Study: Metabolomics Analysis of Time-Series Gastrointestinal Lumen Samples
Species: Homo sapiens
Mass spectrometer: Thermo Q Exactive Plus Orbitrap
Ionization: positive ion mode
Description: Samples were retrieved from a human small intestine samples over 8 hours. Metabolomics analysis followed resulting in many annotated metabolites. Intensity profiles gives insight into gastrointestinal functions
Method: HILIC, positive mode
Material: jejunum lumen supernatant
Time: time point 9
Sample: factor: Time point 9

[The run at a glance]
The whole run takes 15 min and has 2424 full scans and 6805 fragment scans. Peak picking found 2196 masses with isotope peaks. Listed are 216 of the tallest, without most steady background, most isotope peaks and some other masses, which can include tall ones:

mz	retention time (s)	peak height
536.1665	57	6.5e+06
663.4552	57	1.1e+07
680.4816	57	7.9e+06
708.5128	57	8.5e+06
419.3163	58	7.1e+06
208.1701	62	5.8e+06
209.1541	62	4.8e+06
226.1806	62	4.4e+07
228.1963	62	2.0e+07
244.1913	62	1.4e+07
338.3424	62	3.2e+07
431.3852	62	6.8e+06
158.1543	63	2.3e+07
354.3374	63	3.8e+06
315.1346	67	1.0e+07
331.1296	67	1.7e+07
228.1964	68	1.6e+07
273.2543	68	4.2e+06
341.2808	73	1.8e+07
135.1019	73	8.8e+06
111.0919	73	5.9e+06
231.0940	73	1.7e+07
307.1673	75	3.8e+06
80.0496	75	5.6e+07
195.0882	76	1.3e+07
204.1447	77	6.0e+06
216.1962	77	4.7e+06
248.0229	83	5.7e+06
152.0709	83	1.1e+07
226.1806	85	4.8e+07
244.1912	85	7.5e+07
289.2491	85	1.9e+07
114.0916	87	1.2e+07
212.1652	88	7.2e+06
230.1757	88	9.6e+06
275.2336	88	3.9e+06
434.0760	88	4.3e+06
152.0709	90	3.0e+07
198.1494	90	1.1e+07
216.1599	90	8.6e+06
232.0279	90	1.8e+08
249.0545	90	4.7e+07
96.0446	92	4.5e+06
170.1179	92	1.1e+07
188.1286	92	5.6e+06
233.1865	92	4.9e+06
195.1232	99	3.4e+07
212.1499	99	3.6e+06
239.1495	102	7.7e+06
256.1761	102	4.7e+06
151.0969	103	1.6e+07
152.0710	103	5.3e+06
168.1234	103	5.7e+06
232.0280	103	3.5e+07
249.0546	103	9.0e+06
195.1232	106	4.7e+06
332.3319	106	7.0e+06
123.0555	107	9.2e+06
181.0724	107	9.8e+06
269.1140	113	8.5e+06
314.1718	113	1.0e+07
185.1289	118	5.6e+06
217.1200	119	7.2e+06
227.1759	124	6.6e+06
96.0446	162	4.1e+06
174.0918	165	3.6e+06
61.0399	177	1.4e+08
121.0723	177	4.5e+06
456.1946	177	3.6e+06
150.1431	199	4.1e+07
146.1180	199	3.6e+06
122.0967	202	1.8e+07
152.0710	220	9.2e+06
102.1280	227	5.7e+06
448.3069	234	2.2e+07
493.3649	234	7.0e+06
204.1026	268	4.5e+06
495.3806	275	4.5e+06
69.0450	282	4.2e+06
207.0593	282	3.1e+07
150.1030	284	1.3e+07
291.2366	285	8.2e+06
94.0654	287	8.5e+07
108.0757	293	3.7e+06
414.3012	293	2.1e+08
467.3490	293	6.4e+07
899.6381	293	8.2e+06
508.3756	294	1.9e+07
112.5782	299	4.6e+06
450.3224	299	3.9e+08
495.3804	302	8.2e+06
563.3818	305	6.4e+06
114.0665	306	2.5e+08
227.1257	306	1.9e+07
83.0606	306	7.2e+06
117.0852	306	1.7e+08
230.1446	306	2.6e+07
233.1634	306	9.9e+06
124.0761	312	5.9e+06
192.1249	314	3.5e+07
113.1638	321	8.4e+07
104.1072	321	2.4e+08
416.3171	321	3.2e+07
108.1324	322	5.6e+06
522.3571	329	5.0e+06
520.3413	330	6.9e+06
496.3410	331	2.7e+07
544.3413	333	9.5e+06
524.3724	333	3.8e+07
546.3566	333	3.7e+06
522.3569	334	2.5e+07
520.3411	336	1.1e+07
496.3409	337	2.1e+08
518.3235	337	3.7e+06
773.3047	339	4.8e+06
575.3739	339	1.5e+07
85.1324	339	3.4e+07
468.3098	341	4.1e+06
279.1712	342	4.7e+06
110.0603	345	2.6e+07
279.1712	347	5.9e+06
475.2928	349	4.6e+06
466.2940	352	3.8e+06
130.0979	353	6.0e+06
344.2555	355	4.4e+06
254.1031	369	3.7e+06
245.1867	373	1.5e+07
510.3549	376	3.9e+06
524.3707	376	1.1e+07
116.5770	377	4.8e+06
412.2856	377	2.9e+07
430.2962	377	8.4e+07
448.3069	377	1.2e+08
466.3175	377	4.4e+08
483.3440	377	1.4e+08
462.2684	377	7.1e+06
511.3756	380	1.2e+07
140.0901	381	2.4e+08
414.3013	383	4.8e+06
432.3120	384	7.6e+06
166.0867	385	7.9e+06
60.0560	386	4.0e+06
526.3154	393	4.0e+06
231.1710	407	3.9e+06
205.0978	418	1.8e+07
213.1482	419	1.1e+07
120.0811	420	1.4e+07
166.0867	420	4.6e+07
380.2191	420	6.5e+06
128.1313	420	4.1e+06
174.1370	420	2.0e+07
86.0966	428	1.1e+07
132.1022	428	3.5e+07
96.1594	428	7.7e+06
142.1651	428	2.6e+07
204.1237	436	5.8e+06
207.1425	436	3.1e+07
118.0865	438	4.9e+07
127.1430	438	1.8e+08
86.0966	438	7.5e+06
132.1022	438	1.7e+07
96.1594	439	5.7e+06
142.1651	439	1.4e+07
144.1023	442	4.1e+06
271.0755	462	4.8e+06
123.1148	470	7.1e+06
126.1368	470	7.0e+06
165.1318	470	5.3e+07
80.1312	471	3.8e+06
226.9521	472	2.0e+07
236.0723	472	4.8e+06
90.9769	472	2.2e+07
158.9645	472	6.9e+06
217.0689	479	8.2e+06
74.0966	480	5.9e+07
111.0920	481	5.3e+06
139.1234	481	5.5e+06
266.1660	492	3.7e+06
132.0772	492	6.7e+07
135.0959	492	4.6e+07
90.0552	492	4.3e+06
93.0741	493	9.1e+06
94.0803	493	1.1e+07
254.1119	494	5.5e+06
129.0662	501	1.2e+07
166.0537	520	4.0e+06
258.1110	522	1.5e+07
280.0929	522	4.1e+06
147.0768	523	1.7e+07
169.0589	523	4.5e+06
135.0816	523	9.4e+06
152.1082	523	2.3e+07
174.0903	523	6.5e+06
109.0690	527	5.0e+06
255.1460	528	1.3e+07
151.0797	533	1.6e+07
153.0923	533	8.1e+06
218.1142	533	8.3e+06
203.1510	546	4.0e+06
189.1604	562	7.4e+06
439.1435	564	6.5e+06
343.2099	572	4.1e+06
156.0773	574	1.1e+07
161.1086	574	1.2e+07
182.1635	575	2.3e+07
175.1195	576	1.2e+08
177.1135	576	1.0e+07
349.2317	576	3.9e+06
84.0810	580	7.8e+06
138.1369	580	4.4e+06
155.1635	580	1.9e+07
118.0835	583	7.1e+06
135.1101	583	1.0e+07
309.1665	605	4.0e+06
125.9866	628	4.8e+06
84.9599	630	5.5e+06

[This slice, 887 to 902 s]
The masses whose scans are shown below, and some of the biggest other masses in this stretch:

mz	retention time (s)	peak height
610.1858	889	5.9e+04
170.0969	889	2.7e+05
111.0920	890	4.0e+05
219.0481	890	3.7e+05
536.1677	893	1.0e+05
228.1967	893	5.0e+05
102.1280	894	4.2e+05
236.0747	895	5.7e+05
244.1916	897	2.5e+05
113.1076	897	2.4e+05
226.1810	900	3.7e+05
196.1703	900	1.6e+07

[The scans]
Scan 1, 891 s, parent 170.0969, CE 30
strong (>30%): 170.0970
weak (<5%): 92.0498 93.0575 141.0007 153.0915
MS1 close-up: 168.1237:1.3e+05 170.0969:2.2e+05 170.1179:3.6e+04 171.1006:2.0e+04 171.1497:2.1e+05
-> Composition C12H12N+; not identified further. (p = 0.98). Likely class: Benzene and substituted derivatives.
Assigned peaks: 170.0970 precursor | 93.0575 C6H7N+• | 92.0498 C6H6N+ loss of C6H6

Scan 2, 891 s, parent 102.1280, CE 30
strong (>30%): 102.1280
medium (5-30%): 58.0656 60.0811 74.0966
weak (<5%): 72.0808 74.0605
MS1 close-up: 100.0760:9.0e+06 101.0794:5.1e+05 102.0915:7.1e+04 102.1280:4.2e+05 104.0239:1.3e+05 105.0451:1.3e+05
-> Composition C6H16N+; not identified further. (p = 1.00). Likely class: Organonitrogen compounds.
Assigned peaks: 102.1280 precursor | 74.0966 C4H12N+ loss of C2H4 | 72.0808 C4H10N+ loss of C2H6 | 60.0811 C3H10N+ loss of C3H6 | 58.0656 C3H8N+ loss of C3H8

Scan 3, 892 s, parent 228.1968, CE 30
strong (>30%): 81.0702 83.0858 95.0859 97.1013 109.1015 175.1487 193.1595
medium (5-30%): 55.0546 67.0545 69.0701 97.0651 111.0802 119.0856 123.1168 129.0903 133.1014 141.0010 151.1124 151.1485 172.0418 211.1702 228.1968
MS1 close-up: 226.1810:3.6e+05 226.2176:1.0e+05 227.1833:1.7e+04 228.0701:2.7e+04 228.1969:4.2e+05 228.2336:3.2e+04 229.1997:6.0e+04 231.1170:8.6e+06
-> Composition C13H26NO2+; not identified further. (p = 1.00). Likely class: Fatty Acyls.
Assigned peaks: 228.1968 precursor | 211.1702 C13H23O2+ loss of NH3 | 193.1595 C13H21O+ loss of H2O + NH3 | 175.1487 C13H19+ loss of 2 H2O + NH3 | 151.1485 C11H19+ loss of C2H7NO2 | 151.1124 C10H15O+ | 133.1014 C10H13+ | 123.1168 C9H15+ | 119.0856 C9H11+ | 111.0802 C7H11O+ | 109.1015 C8H13+ | 97.1013 C7H13+ | 97.0651 C6H9O+ | 95.0859 C7H11+ | 83.0858 C6H11+ | 81.0702 C6H9+ | 69.0701 C5H9+ | 67.0545 C5H7+ | 55.0546 C4H7+

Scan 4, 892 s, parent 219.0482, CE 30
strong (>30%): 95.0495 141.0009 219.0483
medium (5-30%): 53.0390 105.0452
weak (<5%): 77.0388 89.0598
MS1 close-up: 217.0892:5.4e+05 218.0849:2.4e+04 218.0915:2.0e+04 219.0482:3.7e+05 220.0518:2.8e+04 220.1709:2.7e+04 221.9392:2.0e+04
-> C12H11O2S+; most likely C12H10O2S as [M+H]+. No structure assigned. (p = 1.00).
Assigned peaks: 219.0483 precursor | 141.0009 C6H5O2S+ loss of C6H6 | 95.0495 C6H7O+ | 77.0388 C6H5+ | 53.0390 C4H5+
Structure candidates for C12H10O2S [M+H]+, most likely first: Diphenylsulfone, O=S(=O)(c1ccccc1)c1ccccc1, p=0.47 | not listed, p=0.53

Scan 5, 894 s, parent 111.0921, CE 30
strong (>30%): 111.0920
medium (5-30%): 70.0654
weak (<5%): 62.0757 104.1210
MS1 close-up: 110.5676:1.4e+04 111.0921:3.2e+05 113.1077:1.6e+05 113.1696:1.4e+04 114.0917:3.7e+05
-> Composition C6H11N2+; not identified further. (p = 0.99).
Assigned peaks: 111.0920 precursor | 70.0654 C4H8N+ loss of C2H3N

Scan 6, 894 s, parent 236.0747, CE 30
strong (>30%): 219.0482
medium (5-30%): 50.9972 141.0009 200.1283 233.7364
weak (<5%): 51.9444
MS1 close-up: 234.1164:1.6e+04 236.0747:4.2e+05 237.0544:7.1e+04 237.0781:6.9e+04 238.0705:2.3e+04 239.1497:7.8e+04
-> Composition C12H14NO2S+; not identified further. (p = 0.97).
Assigned peaks: 219.0482 C12H11O2S+ loss of NH3 | 141.0009 C6H5O2S+ loss of C6H9N

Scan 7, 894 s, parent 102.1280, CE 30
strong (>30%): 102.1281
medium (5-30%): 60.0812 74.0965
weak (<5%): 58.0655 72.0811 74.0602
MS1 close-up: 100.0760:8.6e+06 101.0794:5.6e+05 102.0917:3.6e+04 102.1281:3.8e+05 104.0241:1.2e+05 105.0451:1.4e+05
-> Composition C6H16N+; not identified further. (p = 1.00).
Assigned peaks: 102.1281 precursor | 74.0965 C4H12N+ loss of C2H4 | 72.0811 C4H10N+ loss of C2H6 | 60.0812 C3H10N+ loss of C3H6 | 58.0655 C3H8N+ loss of C3H8

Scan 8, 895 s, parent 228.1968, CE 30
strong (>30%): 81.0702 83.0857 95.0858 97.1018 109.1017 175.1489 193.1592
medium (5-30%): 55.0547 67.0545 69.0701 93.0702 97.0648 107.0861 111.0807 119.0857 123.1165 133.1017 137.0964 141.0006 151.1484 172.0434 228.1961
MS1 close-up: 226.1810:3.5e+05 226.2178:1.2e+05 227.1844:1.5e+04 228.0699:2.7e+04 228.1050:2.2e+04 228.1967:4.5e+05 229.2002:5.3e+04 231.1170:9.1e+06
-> Composition C13H26NO2+; not identified further. (p = 1.00).
Assigned peaks: 228.1961 precursor | 193.1592 C13H21O+ loss of H2O + NH3 | 175.1489 C13H19+ loss of 2 H2O + NH3 | 151.1484 C11H19+ loss of C2H7NO2 | 133.1017 C10H13+ | 123.1165 C9H15+ | 119.0857 C9H11+ | 111.0807 C7H11O+ | 109.1017 C8H13+ | 107.0861 C8H11+ | 97.1018 C7H13+ | 97.0648 C6H9O+ | 95.0858 C7H11+ | 93.0702 C7H9+ | 83.0857 C6H11+ | 81.0702 C6H9+ | 69.0701 C5H9+ | 67.0545 C5H7+ | 55.0547 C4H7+

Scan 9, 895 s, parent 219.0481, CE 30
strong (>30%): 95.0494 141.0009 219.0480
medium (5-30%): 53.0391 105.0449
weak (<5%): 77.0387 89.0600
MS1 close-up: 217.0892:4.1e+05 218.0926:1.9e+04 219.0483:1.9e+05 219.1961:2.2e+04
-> Composition C12H11O2S+; not identified further. (p = 1.00).
Assigned peaks: 219.0480 precursor | 141.0009 C6H5O2S+ loss of C6H6 | 95.0494 C6H7O+ | 77.0387 C6H5+ | 53.0391 C4H5+

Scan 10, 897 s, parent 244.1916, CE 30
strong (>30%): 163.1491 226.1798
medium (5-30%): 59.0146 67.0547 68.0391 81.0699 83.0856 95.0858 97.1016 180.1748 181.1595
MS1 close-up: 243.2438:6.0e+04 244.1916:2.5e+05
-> C13H26NO3+; most likely C13H25NO3 as [M+H]+. No structure assigned. (p = 0.95).
Assigned peaks: 226.1798 C13H24NO2+ loss of H2O | 181.1595 C12H21O+ loss of CH5NO2 | 180.1748 C12H22N+ loss of CH2O2 + H2O | 163.1491 C12H19+ | 97.1016 C7H13+ | 95.0858 C7H11+ | 83.0856 C6H11+ | 81.0699 C6H9+ | 67.0547 C5H7+
Structure candidates for C13H25NO3 [M+H]+, most likely first: 12-formamidododecanoic acid, O=CNCCCCCCCCCCCC(=O)O, p=0.16 | N-Undecanoylglycine, CCCCCCCCCCC(=O)NCC(=O)O, p=0.09 | 13-amino-13-oxotridecanoic acid, NC(=O)CCCCCCCCCCCC(=O)O (in silico), p=0.03 | not listed, p=0.72

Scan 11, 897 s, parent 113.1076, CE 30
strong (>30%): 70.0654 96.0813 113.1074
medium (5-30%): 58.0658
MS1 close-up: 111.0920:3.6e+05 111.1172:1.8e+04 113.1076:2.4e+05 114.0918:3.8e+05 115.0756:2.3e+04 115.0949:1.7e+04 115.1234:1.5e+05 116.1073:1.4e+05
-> C6H13N2+; most likely C6H12N2 as [M+H]+. No structure assigned. (p = 0.96).
Assigned peaks: 113.1074 precursor | 96.0813 C6H10N+ loss of NH3 | 70.0654 C4H8N+ loss of C2H5N | 58.0658 C3H8N+ loss of C3H5N

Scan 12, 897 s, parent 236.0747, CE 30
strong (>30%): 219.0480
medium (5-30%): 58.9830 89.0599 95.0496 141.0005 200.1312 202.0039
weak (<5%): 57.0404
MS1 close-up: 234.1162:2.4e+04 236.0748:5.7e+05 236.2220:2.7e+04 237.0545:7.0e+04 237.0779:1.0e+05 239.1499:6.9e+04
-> [M+NH4]+ of C12H10O2S: Diphenylsulfone, O=S(=O)(c1ccccc1)c1ccccc1. (p = 0.93).
Assigned peaks: 219.0480 C12H11O2S+ loss of NH3 | 141.0005 C6H5O2S+ from *S(=O)(=O)c1ccccc1 | 95.0496 C6H7O+
Structure candidates for C12H10O2S [M+NH4]+, most likely first: Diphenylsulfone, O=S(=O)(c1ccccc1)c1ccccc1, p=0.93 | not listed, p=0.07

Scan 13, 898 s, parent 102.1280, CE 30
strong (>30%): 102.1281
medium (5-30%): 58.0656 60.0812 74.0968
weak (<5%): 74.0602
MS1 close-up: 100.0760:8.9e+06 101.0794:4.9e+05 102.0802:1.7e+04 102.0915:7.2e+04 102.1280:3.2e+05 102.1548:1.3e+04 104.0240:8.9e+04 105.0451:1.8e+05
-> Composition C6H16N+; not identified further. (p = 1.00).
Assigned peaks: 102.1281 precursor | 74.0968 C4H12N+ loss of C2H4 | 60.0812 C3H10N+ loss of C3H6 | 58.0656 C3H8N+ loss of C3H8

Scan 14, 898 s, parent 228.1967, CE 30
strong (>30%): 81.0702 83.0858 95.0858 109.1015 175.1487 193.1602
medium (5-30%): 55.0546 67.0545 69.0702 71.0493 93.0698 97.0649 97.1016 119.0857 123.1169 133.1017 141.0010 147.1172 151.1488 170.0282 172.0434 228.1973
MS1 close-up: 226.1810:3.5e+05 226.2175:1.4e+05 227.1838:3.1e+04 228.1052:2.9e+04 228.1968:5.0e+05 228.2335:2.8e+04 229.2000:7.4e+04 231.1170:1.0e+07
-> Composition C13H26NO2+; not identified further. (p = 1.00).
Assigned peaks: 228.1973 precursor | 175.1487 C13H19+ loss of 2 H2O + NH3 | 151.1488 C11H19+ loss of C2H7NO2 | 147.1172 C11H15+ | 133.1017 C10H13+ | 123.1169 C9H15+ | 119.0857 C9H11+ | 109.1015 C8H13+ | 97.1016 C7H13+ | 97.0649 C6H9O+ | 95.0858 C7H11+ | 93.0698 C7H9+ | 83.0858 C6H11+ | 81.0702 C6H9+ | 71.0493 C4H7O+ | 69.0702 C5H9+ | 67.0545 C5H7+ | 55.0546 C4H7+

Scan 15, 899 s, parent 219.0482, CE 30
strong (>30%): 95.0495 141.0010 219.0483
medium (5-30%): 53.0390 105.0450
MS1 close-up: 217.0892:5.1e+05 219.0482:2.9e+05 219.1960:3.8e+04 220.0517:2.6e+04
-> Composition C12H11O2S+; not identified further. (p = 1.00). Likely class: Benzene and substituted derivatives.
Assigned peaks: 219.0483 precursor | 141.0010 C6H5O2S+ loss of C6H6 | 95.0495 C6H7O+ | 53.0390 C4H5+

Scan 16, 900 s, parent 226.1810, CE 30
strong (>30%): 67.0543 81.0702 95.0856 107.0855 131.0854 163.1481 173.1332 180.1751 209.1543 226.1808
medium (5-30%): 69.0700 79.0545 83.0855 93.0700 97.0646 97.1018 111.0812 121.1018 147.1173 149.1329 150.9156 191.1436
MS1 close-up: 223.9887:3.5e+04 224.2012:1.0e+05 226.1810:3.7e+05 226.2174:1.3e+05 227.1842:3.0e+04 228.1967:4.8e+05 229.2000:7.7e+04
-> Composition C13H24NO2+; not identified further. (p = 1.00).
Assigned peaks: 226.1808 precursor | 209.1543 C13H21O2+ loss of NH3 | 191.1436 C13H19O+ loss of H2O + NH3 | 180.1751 C12H22N+ loss of CH2O2 | 173.1332 C13H17+ loss of 2 H2O + NH3 | 163.1481 C12H19+ loss of CH5NO2 | 149.1329 C11H17+ loss of C2H7NO2 | 147.1173 C11H15+ | 131.0854 C10H11+ | 121.1018 C9H13+ | 111.0812 C7H11O+ | 107.0855 C8H11+ | 97.1018 C7H13+ | 97.0646 C6H9O+ | 95.0856 C7H11+ | 93.0700 C7H9+ | 83.0855 C6H11+ | 81.0702 C6H9+ | 79.0545 C6H7+ | 69.0700 C5H9+ | 67.0543 C5H7+

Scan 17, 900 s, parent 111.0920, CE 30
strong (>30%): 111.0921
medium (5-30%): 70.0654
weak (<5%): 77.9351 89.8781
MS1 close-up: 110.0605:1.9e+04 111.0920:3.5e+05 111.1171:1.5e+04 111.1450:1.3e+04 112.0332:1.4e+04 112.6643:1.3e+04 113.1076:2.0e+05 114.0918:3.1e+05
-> Composition C6H11N2+; not identified further. (p = 0.99).
Assigned peaks: 111.0921 precursor | 70.0654 C4H8N+ loss of C2H3N

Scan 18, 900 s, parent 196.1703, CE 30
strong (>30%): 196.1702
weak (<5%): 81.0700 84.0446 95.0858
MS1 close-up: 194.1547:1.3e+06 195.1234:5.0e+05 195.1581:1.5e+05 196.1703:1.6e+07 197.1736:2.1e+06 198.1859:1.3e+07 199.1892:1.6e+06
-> Composition C12H22NO+; not identified further. (p = 1.00).
Assigned peaks: 196.1702 precursor | 95.0858 C7H11+ | 84.0446 C4H6NO+ | 81.0700 C6H9+

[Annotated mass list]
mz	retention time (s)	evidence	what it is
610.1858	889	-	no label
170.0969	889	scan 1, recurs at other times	C12H12N+ (perhaps background, or a peak's tail)
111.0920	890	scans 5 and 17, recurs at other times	C6H11N2+ (perhaps background, or a peak's tail)
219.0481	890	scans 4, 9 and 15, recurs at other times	probably C12H10O2S [M+H]+ (perhaps background, or a peak's tail)
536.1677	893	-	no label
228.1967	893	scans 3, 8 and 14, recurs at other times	C13H26NO2+ (perhaps background, or a peak's tail)
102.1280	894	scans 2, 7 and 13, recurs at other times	C6H16N+ (perhaps background, or a peak's tail)
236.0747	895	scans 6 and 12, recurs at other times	Diphenylsulfone, C12H10O2S [M+NH4]+, usually a lab contaminant (perhaps background, or a peak's tail)
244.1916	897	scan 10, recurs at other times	probably C13H25NO3 [M+H]+ (perhaps background, or a peak's tail)
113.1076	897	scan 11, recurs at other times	probably C6H12N2 [M+H]+ (perhaps background, or a peak's tail)
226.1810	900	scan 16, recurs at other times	C13H24NO2+ (perhaps background, or a peak's tail)
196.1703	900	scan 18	C12H22NO+